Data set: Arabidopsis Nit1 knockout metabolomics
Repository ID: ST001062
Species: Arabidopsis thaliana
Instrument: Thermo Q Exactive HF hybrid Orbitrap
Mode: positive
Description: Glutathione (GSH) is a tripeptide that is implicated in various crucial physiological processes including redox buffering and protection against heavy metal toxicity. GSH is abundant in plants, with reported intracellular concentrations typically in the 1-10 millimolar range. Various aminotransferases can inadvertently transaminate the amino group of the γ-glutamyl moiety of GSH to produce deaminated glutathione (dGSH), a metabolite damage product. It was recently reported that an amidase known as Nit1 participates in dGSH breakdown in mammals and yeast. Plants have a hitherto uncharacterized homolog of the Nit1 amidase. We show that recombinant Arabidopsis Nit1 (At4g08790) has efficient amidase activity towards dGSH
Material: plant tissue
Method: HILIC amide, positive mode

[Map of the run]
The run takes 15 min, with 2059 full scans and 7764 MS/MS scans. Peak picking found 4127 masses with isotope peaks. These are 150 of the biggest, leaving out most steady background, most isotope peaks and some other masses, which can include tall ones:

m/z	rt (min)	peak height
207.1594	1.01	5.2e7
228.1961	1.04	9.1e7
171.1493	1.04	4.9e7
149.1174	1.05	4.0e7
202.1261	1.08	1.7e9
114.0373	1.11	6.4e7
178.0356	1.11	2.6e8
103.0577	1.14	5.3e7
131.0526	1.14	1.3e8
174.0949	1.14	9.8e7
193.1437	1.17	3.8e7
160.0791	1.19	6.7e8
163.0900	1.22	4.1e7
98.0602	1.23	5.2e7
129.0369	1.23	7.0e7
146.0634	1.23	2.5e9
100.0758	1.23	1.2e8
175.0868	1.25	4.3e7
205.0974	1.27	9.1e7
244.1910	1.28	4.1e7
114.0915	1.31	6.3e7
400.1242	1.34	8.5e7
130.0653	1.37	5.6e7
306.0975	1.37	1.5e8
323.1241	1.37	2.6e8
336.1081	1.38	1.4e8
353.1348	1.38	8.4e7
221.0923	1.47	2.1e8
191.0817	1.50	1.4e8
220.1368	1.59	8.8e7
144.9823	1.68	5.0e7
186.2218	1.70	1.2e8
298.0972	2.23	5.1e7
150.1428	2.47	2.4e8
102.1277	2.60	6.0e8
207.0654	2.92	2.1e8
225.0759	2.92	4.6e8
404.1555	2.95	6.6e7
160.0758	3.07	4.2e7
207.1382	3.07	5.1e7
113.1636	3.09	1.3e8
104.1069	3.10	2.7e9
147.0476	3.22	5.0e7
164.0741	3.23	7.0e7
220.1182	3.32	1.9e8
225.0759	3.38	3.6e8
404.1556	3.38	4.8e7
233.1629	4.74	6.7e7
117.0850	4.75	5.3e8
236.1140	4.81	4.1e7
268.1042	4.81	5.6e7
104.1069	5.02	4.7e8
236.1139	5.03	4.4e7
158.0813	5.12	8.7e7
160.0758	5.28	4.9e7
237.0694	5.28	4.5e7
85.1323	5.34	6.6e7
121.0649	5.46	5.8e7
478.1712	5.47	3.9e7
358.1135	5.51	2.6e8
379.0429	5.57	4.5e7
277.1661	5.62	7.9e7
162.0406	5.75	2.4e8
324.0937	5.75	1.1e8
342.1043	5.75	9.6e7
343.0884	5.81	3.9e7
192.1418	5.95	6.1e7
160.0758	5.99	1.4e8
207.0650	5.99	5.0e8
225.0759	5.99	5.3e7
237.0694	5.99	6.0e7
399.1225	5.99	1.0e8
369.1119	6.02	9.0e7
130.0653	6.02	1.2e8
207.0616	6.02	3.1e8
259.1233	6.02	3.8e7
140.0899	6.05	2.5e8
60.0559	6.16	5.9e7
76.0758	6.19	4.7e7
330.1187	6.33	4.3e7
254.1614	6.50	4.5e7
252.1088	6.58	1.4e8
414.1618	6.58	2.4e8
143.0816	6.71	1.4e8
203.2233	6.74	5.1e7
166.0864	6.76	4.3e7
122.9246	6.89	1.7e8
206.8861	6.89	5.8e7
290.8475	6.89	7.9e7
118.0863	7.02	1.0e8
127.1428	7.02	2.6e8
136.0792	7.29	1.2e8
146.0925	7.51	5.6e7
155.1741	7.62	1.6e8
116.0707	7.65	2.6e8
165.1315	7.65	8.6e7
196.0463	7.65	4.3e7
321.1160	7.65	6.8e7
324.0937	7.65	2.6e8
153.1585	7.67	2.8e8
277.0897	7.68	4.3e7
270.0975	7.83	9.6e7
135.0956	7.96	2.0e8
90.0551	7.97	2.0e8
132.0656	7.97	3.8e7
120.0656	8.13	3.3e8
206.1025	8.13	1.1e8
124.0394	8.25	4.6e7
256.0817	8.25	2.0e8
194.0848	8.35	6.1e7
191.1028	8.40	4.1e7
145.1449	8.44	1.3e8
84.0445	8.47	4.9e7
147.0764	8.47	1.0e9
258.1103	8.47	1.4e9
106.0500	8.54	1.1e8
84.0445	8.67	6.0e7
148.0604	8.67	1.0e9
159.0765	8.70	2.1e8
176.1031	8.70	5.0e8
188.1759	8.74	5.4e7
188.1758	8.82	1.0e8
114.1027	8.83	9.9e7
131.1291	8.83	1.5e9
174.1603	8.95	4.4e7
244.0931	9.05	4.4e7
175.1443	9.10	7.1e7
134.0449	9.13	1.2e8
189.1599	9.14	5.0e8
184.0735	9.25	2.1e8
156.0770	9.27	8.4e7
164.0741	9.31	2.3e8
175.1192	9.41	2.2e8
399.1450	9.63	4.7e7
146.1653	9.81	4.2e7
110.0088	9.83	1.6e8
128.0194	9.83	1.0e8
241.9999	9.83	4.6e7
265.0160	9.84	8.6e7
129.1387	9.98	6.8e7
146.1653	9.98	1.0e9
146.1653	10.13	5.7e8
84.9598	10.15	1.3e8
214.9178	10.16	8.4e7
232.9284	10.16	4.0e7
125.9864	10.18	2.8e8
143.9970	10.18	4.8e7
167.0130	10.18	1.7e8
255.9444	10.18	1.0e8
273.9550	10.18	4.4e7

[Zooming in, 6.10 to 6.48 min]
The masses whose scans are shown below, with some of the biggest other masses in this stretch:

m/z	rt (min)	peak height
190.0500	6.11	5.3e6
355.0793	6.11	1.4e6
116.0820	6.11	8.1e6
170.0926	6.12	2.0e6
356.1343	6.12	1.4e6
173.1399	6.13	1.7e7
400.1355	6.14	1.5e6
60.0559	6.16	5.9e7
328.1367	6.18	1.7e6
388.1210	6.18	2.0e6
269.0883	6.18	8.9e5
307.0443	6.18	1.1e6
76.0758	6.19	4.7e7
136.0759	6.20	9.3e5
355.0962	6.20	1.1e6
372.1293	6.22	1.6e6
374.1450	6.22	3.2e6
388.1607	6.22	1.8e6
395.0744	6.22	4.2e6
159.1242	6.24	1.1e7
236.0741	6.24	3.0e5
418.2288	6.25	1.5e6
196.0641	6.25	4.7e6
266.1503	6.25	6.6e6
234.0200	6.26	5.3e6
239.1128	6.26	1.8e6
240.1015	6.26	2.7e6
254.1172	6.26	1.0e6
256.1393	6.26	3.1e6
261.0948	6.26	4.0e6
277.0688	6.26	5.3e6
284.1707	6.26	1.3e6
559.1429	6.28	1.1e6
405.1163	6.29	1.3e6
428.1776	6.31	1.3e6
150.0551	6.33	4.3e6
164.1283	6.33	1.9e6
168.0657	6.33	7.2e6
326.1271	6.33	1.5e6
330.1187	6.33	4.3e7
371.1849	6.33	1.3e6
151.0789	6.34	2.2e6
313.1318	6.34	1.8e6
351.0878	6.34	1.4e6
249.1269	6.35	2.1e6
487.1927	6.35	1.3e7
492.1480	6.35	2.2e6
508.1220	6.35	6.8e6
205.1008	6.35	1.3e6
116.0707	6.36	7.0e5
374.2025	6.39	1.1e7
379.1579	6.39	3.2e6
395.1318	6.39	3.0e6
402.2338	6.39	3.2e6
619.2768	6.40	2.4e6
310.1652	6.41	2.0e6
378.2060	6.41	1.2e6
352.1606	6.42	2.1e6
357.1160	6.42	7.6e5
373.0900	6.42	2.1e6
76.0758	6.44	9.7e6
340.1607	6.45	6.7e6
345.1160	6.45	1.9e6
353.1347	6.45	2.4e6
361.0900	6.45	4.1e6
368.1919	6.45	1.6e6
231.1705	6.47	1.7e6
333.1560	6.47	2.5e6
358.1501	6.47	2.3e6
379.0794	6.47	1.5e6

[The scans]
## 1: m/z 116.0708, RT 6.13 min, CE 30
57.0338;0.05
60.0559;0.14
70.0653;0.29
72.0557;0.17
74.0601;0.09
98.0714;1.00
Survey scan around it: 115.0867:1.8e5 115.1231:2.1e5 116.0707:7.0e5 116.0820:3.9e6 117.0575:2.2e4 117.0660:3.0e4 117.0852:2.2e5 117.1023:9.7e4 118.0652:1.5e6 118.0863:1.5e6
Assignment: Ion formula C5H10NO2+; adduct and structure open. The spectrum may be mixed.

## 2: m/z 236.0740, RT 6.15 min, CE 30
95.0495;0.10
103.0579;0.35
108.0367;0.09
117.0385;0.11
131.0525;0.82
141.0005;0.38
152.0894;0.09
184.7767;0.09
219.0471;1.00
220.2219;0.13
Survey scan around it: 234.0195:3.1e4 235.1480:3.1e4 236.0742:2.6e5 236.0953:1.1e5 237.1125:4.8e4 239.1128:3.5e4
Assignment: Best ion formula, uncertain: C12H14NO2S+.
Fragment ions:
- 95.0495 C6H7O+ loss of C6H7NOS
- 131.0525 C6H11OS+ loss of C6H3NO
- 141.0005 C6H5O2S+ loss of C6H9N
- 219.0471 C12H11O2S+ loss of NH3

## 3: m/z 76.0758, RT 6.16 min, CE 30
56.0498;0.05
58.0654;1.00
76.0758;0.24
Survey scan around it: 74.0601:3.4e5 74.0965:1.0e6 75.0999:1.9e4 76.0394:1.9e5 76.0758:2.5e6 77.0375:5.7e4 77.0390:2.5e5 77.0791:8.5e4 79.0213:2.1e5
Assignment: [M+H]+ of C3H9NO, probably N-Methylethanolamine, CNCCO.
Fragment ions:
- 58.0654 C3H8N+ loss of H2O
- 76.0758 C3H10NO+ precursor
Structure candidates for C3H9NO [M+H]+, most likely first:
- N-Methylethanolamine, CNCCO 74%
- Trimethylamine N-oxide, C[N+](C)(C)[O-] 4%
- not listed 22%

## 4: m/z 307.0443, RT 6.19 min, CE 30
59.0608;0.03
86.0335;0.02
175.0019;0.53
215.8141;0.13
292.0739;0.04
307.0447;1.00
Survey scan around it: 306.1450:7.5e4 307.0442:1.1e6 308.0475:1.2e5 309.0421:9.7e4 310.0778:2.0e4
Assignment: Tentatively Inosine, O=c1nc[nH]c2c1ncn2C1OC(CO)C(O)C1O or a related isomer (C10H12N4O5, [M+K]+).
Fragment ions:
- 59.0608 C2H7N2+
- 175.0019 C5H4KN4O+ loss of C5H8O4
- 307.0447 C10H12KN4O5+ precursor
Structure candidates for C10H12N4O5 [M+K]+, most likely first:
- Inosine, O=c1nc[nH]c2c1ncn2C1OC(CO)C(O)C1O 36%
- not listed 64%

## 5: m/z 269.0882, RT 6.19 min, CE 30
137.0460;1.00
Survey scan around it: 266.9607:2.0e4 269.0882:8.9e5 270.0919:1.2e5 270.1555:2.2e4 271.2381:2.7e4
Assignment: Comes out with scan 4, and the two masses fit one molecule, C10H12N4O5, as [M+K]+ there and [M+H]+ here. That would make the ion C10H13N4O5+.
Fragment ions:
- 137.0460 C5H5N4O+ loss of C5H8O4
Structure candidates for C10H12N4O5 [M+H]+, most likely first:
- Inosine, O=c1nc[nH]c2c1ncn2C1OC(CO)C(O)C1O 32%
- Allopurinol riboside, OCC1OC(n2ncc3c(O)ncnc32)C(O)C1O 9%
- not listed 59%

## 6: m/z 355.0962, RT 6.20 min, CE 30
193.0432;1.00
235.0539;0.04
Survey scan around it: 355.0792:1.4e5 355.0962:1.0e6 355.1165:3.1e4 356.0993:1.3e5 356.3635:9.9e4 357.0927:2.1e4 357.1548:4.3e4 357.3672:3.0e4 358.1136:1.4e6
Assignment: Ion C15H19N2O6S+, likely [M+H]+ of C15H18N2O6S; structure open.
Fragment ions:
- 193.0432 C9H9N2OS+ loss of C6H10O5
- 235.0539 C11H11N2O2S+ loss of C4H8O4

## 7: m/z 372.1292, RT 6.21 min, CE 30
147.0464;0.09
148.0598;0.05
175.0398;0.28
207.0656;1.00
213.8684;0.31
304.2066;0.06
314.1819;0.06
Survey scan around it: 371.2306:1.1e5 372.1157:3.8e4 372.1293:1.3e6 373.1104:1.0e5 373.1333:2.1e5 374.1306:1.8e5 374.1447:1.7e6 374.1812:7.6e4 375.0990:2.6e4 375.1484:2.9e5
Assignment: Best ion formula, uncertain: C16H22NO9+. A better scan would help confirm this.
Fragment ions:
- 175.0398 C10H7O3+ loss of C6H15NO6
- 207.0656 C11H11O4+ loss of C5H11NO5

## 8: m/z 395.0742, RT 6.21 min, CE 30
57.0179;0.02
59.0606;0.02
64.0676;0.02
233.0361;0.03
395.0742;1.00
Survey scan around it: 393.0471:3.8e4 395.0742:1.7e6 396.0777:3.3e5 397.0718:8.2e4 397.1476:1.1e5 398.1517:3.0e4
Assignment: Ion formula C16H20KO9+; adduct and structure open. This ion alone may not settle the call.

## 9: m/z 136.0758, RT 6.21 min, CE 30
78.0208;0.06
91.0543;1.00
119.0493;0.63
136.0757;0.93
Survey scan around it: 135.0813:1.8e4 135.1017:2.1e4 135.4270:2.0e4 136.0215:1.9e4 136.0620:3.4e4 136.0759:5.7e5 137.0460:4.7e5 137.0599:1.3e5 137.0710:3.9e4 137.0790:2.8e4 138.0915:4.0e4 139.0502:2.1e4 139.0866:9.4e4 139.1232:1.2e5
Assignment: Ion formula C8H10NO+; adduct and structure open.
Fragment ions:
- 91.0543 C7H7+ loss of CH3NO
- 119.0493 C8H7O+ loss of NH3
- 136.0757 C8H10NO+ precursor

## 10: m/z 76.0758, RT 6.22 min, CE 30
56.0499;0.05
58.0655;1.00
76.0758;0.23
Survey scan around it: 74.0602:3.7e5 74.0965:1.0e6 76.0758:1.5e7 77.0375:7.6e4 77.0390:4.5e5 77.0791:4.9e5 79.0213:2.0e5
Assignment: [M+H]+ of C3H9NO, probably N-Methylethanolamine, CNCCO.
Fragment ions:
- 58.0655 C3H8N+ loss of H2O
- 76.0758 C3H10NO+ precursor
Structure candidates for C3H9NO [M+H]+, most likely first:
- N-Methylethanolamine, CNCCO 74%
- Trimethylamine N-oxide, C[N+](C)(C)[O-] 4%
- not listed 22%

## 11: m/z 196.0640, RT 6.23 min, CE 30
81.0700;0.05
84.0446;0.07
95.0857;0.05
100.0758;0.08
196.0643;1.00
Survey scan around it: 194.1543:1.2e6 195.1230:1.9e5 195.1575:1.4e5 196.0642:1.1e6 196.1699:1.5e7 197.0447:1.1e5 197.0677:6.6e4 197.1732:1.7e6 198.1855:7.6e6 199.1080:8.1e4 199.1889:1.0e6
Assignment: [M+H]+ of C6H13NO4S; probably MES, O=S(=O)(O)CCN1CCOCC1 or a near isomer. The spectrum may be mixed.
Fragment ions:
- 81.0700 C6H9+
- 84.0446 C4H6NO+
- 100.0758 C5H10NO+ loss of CH4O3S
- 196.0643 C6H14NO4S+ precursor
Structure candidates for C6H13NO4S [M+H]+, most likely first:
- MES, O=S(=O)(O)CCN1CCOCC1 47%
- not listed 53%

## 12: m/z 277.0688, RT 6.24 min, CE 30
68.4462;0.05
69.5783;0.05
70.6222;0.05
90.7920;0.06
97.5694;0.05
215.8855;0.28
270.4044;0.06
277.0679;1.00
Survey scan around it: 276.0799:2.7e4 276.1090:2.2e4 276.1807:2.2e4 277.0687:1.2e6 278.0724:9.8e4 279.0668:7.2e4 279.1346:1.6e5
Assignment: Ion formula C9H18KO7+; adduct and structure open. This ion alone may not settle the call.

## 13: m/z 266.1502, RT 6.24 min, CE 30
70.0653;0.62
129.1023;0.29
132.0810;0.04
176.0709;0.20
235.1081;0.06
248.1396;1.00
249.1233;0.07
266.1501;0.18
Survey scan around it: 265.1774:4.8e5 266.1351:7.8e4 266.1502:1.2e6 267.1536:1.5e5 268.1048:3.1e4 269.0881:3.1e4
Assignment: Ion formula C13H20N3O3+; adduct and structure open.
Fragment ions:
- 70.0653 C4H8N+ loss of C9H12N2O3
- 129.1023 C6H13N2O+ loss of C7H7NO2
- 132.0810 C9H10N+ loss of C4H10N2O3
- 176.0709 C10H10NO2+ loss of C3H10N2O
- 235.1081 C12H15N2O3+ loss of CH5N
- 248.1396 C13H18N3O2+ loss of H2O
- 249.1233 C13H17N2O3+ loss of NH3
- 266.1501 C13H20N3O3+ precursor

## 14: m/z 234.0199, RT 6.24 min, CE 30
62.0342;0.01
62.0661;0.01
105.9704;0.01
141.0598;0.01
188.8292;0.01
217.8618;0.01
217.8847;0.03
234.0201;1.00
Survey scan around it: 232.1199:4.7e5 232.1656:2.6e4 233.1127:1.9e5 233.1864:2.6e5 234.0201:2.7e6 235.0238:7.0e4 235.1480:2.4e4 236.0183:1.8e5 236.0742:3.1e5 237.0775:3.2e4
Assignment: Appears at about the same time as scan 11, and the two masses fit one molecule, C6H13NO4S, as [M+H]+ there and [M+K]+ here. So this ion is probably C6H13KNO4S+.

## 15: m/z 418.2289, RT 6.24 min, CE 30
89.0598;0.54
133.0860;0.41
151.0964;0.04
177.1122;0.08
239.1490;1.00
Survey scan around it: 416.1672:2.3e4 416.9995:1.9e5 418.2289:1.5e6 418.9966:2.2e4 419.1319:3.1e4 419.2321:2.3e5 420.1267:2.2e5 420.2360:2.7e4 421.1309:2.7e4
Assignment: Ion C16H36NO11+, likely [M+NH4]+ of C16H32O11; structure open. Class: Organooxygen compounds.
Fragment ions:
- 89.0598 C4H9O2+
- 133.0860 C6H13O3+
- 151.0964 C6H15O4+
- 177.1122 C8H17O4+
- 239.1490 C10H23O6+ loss of C6H13NO5
Structure candidates for C16H32O11 [M+NH4]+, most likely first:
- OCCOCCOCCOCCOCCOC1OC(CO)C(O)C(O)C1O (in silico) 20%
- not listed 80%

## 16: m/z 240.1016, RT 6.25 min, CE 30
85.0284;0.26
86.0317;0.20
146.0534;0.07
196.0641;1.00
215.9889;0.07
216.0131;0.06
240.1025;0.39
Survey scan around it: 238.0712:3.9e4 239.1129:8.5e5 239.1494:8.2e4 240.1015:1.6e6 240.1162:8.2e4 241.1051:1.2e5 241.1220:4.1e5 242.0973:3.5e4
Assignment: Candidate ion formulas, none certain: C7H18N3O4S+ 0.24.

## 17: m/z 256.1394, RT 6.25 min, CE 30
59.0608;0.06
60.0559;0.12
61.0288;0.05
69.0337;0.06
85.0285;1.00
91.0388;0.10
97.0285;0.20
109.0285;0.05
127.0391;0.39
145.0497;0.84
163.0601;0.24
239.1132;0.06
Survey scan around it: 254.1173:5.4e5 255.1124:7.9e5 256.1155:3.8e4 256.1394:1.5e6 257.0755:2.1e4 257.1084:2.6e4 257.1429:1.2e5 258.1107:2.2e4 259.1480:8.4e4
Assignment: Comes out with scan 12, and the two masses fit one molecule, C9H18O7, as [M+K]+ there and [M+NH4]+ here. Tentatively 2-Hydroxypropyl beta-D-glucopyranoside, CC(O)COC1OC(CO)C(O)C(O)C1O or a related isomer (C9H18O7, [M+NH4]+). Class: Organooxygen compounds.
Fragment ions:
- 61.0288 C2H5O2+ loss of C7H17NO5
- 69.0337 C4H5O+
- 85.0285 C4H5O2+
- 91.0388 C3H7O3+ loss of C6H15NO4
- 97.0285 C5H5O2+
- 109.0285 C6H5O2+
- 127.0391 C6H7O3+
- 145.0497 C6H9O4+
- 163.0601 C6H11O5+
- 239.1132 C9H19O7+ loss of NH3
Structure candidates for C9H18O7 [M+NH4]+, most likely first:
- 2-Hydroxypropyl beta-D-glucopyranoside, CC(O)COC1OC(CO)C(O)C(O)C1O 24%
- not listed 76%

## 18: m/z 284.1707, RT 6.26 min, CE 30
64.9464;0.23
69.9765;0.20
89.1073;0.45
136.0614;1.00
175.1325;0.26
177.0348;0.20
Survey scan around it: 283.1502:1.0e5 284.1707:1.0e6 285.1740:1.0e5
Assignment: Best ion formula, uncertain: C11H26NO7+.
Fragment ions:
- 136.0614 C4H10NO4+ loss of C7H16O3
- 175.1325 C9H19O3+ loss of C2H7NO4

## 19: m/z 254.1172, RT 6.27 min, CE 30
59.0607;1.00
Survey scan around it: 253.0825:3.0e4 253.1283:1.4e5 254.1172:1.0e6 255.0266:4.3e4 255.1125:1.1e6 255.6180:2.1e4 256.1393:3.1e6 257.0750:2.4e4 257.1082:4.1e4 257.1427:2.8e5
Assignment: Best ion formula, uncertain: C8H20N3O4S+. A better scan would help confirm this.
Fragment ions:
- 59.0607 C2H7N2+ loss of C6H13NO4S

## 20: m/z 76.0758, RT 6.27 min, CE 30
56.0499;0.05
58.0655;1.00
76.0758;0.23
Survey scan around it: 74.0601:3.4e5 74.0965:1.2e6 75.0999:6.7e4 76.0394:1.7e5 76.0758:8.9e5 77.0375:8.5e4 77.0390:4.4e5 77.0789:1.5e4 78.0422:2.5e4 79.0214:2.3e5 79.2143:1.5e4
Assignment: [M+H]+ of C3H9NO, probably N-Methylethanolamine, CNCCO.
Fragment ions:
- 58.0655 C3H8N+ loss of H2O
- 76.0758 C3H10NO+ precursor
Structure candidates for C3H9NO [M+H]+, most likely first:
- N-Methylethanolamine, CNCCO 74%
- Trimethylamine N-oxide, C[N+](C)(C)[O-] 4%
- not listed 22%

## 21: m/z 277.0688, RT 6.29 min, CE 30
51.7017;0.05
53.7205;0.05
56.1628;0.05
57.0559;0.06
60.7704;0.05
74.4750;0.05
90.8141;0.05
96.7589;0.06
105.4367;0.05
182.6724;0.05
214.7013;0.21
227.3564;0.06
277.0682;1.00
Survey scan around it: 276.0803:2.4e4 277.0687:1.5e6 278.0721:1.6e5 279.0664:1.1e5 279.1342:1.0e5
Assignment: Elutes with scan 17, and the two masses fit one molecule, C9H18O7, as [M+NH4]+ there and [M+K]+ here. So this ion is probably C9H18KO7+.

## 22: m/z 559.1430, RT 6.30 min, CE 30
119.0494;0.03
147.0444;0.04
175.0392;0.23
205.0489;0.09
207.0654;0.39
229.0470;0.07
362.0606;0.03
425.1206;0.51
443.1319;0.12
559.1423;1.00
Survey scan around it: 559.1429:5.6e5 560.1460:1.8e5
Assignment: Ion C25H28NaO13+, likely [M+Na]+ of C25H28O13; structure open.
Fragment ions:
- 119.0494 C8H7O+
- 147.0444 C9H7O2+
- 175.0392 C10H7O3+
- 205.0489 C11H9O4+
- 207.0654 C11H11O4+
- 229.0470 C11H10NaO4+
- 425.1206 C21H22NaO8+ loss of C4H6O5
- 443.1319 C21H24NaO9+ loss of C4H4O4
- 559.1423 C25H28NaO13+ precursor

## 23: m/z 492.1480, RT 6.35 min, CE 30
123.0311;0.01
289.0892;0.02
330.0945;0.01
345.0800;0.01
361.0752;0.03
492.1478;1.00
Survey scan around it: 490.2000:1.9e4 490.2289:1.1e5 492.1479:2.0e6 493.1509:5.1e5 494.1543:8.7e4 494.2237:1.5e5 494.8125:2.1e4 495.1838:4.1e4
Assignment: Ion C21H27NNaO11+, likely [M+Na]+ of C21H27NO11; structure open.
Fragment ions:
- 123.0311 C6H5NO2+•
- 289.0892 C10H18NaO8+
- 330.0945 C15H17NNaO6+ loss of C6H10O5
- 345.0800 C12H18NaO10+ loss of C9H9NO
- 361.0752 C12H18NaO11+ loss of C9H9N
- 492.1478 C21H27NNaO11+ precursor
Structure candidates for C21H27NO11 [M+Na]+, most likely first:
- O=C1OC(C(CO)OC2OC(CO)C(O)C(O)C2O)C(O)C1(O)Cc1c[nH]c2ccccc12 48%
- not listed 52%

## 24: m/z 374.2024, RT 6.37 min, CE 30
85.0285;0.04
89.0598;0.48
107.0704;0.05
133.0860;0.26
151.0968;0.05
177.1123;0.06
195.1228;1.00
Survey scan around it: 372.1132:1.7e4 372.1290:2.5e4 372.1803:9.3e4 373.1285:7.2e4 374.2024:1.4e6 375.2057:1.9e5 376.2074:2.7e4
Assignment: Tentatively OCCOCCOCCOCCOC1OC(CO)C(O)C(O)C1O or a related isomer (C14H28O10, [M+NH4]+).
Fragment ions:
- 85.0285 C4H5O2+
- 89.0598 C4H9O2+
- 107.0704 C4H11O3+
- 133.0860 C6H13O3+
- 151.0968 C6H15O4+
- 177.1123 C8H17O4+ loss of C6H15NO6
- 195.1228 C8H19O5+ loss of C6H13NO5

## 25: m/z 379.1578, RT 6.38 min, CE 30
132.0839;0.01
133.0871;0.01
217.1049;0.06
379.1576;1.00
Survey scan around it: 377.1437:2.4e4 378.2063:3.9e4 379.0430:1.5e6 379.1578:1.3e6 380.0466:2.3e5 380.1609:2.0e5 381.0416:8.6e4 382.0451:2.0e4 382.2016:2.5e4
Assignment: Elutes with scan 24, and the two masses fit one molecule, C14H28O10, as [M+NH4]+ there and [M+Na]+ here. So this ion is probably C14H28NaO10+.
Fragment ions:
- 217.1049 C8H18NaO5+ loss of C6H10O5
- 379.1576 C14H28NaO10+ precursor

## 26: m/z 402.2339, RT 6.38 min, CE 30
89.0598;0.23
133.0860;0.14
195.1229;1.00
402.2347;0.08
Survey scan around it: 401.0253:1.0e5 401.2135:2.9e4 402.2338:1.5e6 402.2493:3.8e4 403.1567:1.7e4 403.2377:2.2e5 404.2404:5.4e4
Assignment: Level 4: C16H32O10 | [M+NH4]+.
Fragment ions:
- 89.0598 C4H9O2+
- 133.0860 C6H13O3+
- 195.1229 C8H19O5+
- 402.2347 C16H36NO10+ precursor

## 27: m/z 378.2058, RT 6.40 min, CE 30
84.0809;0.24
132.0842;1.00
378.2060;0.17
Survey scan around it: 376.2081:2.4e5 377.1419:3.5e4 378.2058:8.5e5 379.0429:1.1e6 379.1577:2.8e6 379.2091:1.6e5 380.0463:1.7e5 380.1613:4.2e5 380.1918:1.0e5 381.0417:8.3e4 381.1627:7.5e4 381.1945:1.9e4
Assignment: Ion C16H32N3O5S+, likely [M+H]+ of C16H31N3O5S; structure open.
Fragment ions:
- 84.0809 C5H10N+
- 132.0842 C6H14NS+
- 378.2060 C16H32N3O5S+ precursor

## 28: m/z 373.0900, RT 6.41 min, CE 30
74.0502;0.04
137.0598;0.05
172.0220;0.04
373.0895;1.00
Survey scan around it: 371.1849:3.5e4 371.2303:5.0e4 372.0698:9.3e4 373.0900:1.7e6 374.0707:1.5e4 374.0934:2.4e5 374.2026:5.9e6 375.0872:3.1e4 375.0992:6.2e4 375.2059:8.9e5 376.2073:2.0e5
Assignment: Ion C14H22KO9+, likely [M+K]+ of C14H22O9; structure open. This ion alone may not settle the call.
Fragment ions:
- 137.0598 C8H9O2+
- 373.0895 C14H22KO9+ precursor

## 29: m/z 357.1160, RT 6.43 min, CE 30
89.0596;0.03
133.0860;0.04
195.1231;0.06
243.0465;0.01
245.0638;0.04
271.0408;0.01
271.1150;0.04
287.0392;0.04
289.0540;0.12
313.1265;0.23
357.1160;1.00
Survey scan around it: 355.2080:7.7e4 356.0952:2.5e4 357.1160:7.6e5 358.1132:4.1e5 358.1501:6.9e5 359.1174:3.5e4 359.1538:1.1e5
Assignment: Elutes with scan 28, and the two masses fit one molecule, C14H22O9, as [M+K]+ there and [M+Na]+ here. That would make the ion C14H22NaO9+.
Fragment ions:
- 89.0596 C4H9O2+
- 133.0860 C6H13O3+
- 195.1231 C8H19O5+ loss of C6H3NaO4
- 245.0638 C8H14NaO7+ loss of C6H8O2
- 271.1150 C11H20NaO6+ loss of C3H2O3
- 289.0540 C9H14NaO9+ loss of C5H8
- 313.1265 C13H22NaO7+ loss of CO2
- 357.1160 C14H22NaO9+ precursor
Structure candidates for C14H22O9 [M+Na]+, most likely first:
- C=CC(C)(C)OC1OC(COC(=O)CC(=O)O)C(O)C(O)C1O (in silico) 7%
- CC(C)=CCOC1OC(COC(=O)CC(=O)O)C(O)C(O)C1O (in silico) 5%
- not listed 88%

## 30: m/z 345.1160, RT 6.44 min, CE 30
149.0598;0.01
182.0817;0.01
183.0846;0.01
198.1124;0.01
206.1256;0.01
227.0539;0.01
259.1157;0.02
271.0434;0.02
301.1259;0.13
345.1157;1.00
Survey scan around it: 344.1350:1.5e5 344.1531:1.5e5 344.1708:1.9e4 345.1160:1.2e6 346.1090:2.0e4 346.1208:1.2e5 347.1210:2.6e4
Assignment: Ion C13H22NaO9+, likely [M+Na]+ of C13H22O9; structure open.
Fragment ions:
- 149.0598 C9H9O2+
- 259.1157 C10H20NaO6+ loss of C3H2O3
- 271.0434 C9H12NaO8+ loss of C4H10O
- 301.1259 C12H22NaO7+ loss of CO2
- 345.1157 C13H22NaO9+ precursor
Structure candidates for C13H22O9 [M+Na]+, most likely first:
- CCCCOC1OC(COC(=O)CC(=O)O)C(O)C(O)C1O (in silico) 16%
- CC(C)COC1OC(COC(=O)CC(=O)O)C(O)C(O)C1O (in silico) 4%
- CCC(C)OC1OC(COC(=O)CC(=O)O)C(O)C(O)C1O (in silico) 3%
- not listed 77%

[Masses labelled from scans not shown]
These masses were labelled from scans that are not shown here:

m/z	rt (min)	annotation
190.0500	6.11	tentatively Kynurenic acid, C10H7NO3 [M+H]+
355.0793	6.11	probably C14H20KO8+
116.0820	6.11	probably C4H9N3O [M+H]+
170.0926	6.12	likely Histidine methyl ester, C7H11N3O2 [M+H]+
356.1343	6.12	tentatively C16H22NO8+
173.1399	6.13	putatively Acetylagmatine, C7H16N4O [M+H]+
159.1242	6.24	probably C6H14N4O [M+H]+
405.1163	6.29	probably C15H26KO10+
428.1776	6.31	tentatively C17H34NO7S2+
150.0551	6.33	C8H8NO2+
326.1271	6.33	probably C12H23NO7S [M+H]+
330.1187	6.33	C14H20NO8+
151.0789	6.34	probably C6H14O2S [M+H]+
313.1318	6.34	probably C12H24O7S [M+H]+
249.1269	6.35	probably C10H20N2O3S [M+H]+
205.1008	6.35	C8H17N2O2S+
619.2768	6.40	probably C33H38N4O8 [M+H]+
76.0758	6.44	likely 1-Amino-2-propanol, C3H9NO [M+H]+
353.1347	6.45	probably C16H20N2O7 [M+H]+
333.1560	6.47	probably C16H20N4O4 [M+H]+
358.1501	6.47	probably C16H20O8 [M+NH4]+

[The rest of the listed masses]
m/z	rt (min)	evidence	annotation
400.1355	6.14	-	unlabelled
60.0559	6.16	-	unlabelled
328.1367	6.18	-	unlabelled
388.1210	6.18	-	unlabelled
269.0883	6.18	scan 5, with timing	probably [M+H]+ of the molecule that gives 307.0443 (tentatively Inosine or an isomer)
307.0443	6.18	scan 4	tentatively Inosine or an isomer, C10H12N4O5 [M+K]+
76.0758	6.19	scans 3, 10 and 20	likely N-Methylethanolamine, C3H9NO [M+H]+
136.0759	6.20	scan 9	C8H10NO+
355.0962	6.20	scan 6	probably C15H18N2O6S [M+H]+
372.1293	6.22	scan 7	tentatively C16H22NO9+
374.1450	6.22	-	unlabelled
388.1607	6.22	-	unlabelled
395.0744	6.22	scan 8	probably C16H20KO9+
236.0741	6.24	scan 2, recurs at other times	tentatively C12H14NO2S+ (perhaps background, or a peak's tail)
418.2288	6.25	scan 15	probably C16H32O11 [M+NH4]+
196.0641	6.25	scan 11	likely MES or an isomer, C6H13NO4S [M+H]+ (the spectrum may be mixed), usually a lab contaminant
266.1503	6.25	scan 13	C13H20N3O3+
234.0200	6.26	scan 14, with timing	probably [M+K]+ of the molecule that gives 196.0641 (likely MES or an isomer), usually a lab contaminant
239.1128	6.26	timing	probably [M+H]+ of the molecule that gives 256.1393 (tentatively 2-Hydroxypropyl beta-D-glucopyranoside or an isomer)
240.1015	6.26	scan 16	unlabelled
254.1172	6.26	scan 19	tentatively C8H20N3O4S+
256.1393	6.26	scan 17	tentatively 2-Hydroxypropyl beta-D-glucopyranoside or an isomer, C9H18O7 [M+NH4]+
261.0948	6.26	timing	probably [M+Na]+ of the molecule that gives 256.1393 (tentatively 2-Hydroxypropyl beta-D-glucopyranoside or an isomer)
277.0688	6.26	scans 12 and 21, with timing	probably [M+K]+ of the molecule that gives 256.1393 (tentatively 2-Hydroxypropyl beta-D-glucopyranoside or an isomer)
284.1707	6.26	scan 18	tentatively C11H26NO7+
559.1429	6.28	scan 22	probably C25H28O13 [M+Na]+
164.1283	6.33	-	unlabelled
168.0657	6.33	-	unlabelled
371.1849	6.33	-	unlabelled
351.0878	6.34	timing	probably [M+K]+ of the molecule that gives 313.1318 (C12H24O7S)
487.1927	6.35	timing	probably [M+NH4]+ of the molecule that gives 492.1480 (C21H27NO11)
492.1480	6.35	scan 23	probably C21H27NO11 [M+Na]+
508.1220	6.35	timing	probably [M+K]+ of the molecule that gives 492.1480 (C21H27NO11)
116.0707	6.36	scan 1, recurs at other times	probably C5H10NO2+ (the spectrum may be mixed) (perhaps background, or a peak's tail)
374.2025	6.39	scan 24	tentatively OCCOCCOCCOCCOC1OC(CO)C(O)C(O)C1O or an isomer, C14H28O10 [M+NH4]+, usually a lab contaminant
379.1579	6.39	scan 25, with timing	probably [M+Na]+ of the molecule that gives 374.2025 (tentatively OCCOCCOCCOCCOC1OC(CO)C(O)C(O)C1O or an isomer), usually a lab contaminant
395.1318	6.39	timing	probably [M+K]+ of the molecule that gives 374.2025 (tentatively OCCOCCOCCOCCOC1OC(CO)C(O)C(O)C1O or an isomer), usually a lab contaminant
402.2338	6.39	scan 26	probably C16H32O10 [M+NH4]+
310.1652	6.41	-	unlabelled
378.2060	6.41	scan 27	probably C16H31N3O5S [M+H]+
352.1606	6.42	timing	probably [M+NH4]+ of the molecule that gives 373.0900 (C14H22O9)
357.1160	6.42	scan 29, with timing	probably [M+Na]+ of the molecule that gives 373.0900 (C14H22O9)
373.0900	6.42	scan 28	probably C14H22O9 [M+K]+
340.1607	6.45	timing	probably [M+NH4]+ of the molecule that gives 345.1160 (C13H22O9)
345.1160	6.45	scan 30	probably C13H22O9 [M+Na]+
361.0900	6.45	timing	probably [M+K]+ of the molecule that gives 345.1160 (C13H22O9)
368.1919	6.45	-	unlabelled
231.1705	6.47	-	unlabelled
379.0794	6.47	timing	probably [M+K]+ of the molecule that gives 358.1501 (C16H20O8)

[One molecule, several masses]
- At 6.18 min, 2 masses probably come from one molecule, tentatively Inosine or an isomer (C10H12N4O5): 307.0443 [M+K]+ and 269.0883 [M+H]+.
- At 6.25 min, 2 masses probably come from one molecule, likely MES or an isomer (C6H13NO4S), usually a lab contaminant: 196.0641 [M+H]+ and 234.0200 [M+K]+.
- At 6.26 min, 4 masses probably come from one molecule, tentatively 2-Hydroxypropyl beta-D-glucopyranoside or an isomer (C9H18O7): 256.1393 [M+NH4]+, 239.1128 [M+H]+, 261.0948 [M+Na]+ and 277.0688 [M+K]+.
- At 6.34 min, 2 masses probably come from one molecule, C12H24O7S: 313.1318 [M+H]+ and 351.0878 [M+K]+.
- At 6.35 min, 3 masses probably come from one molecule, C21H27NO11: 492.1480 [M+Na]+, 487.1927 [M+NH4]+ and 508.1220 [M+K]+.
- At 6.39 min, 3 masses probably come from one molecule, tentatively OCCOCCOCCOCCOC1OC(CO)C(O)C(O)C1O or an isomer (C14H28O10), usually a lab contaminant: 374.2025 [M+NH4]+, 379.1579 [M+Na]+ and 395.1318 [M+K]+.
- At 6.42 min, 3 masses probably come from one molecule, C14H22O9: 373.0900 [M+K]+, 357.1160 [M+Na]+ and 352.1606 [M+NH4]+.
- At 6.45 min, 3 masses probably come from one molecule, C13H22O9: 345.1160 [M+Na]+, 340.1607 [M+NH4]+ and 361.0900 [M+K]+.
- At 6.47 min, 2 masses probably come from one molecule, C16H20O8: 358.1501 [M+NH4]+ and 379.0794 [M+K]+.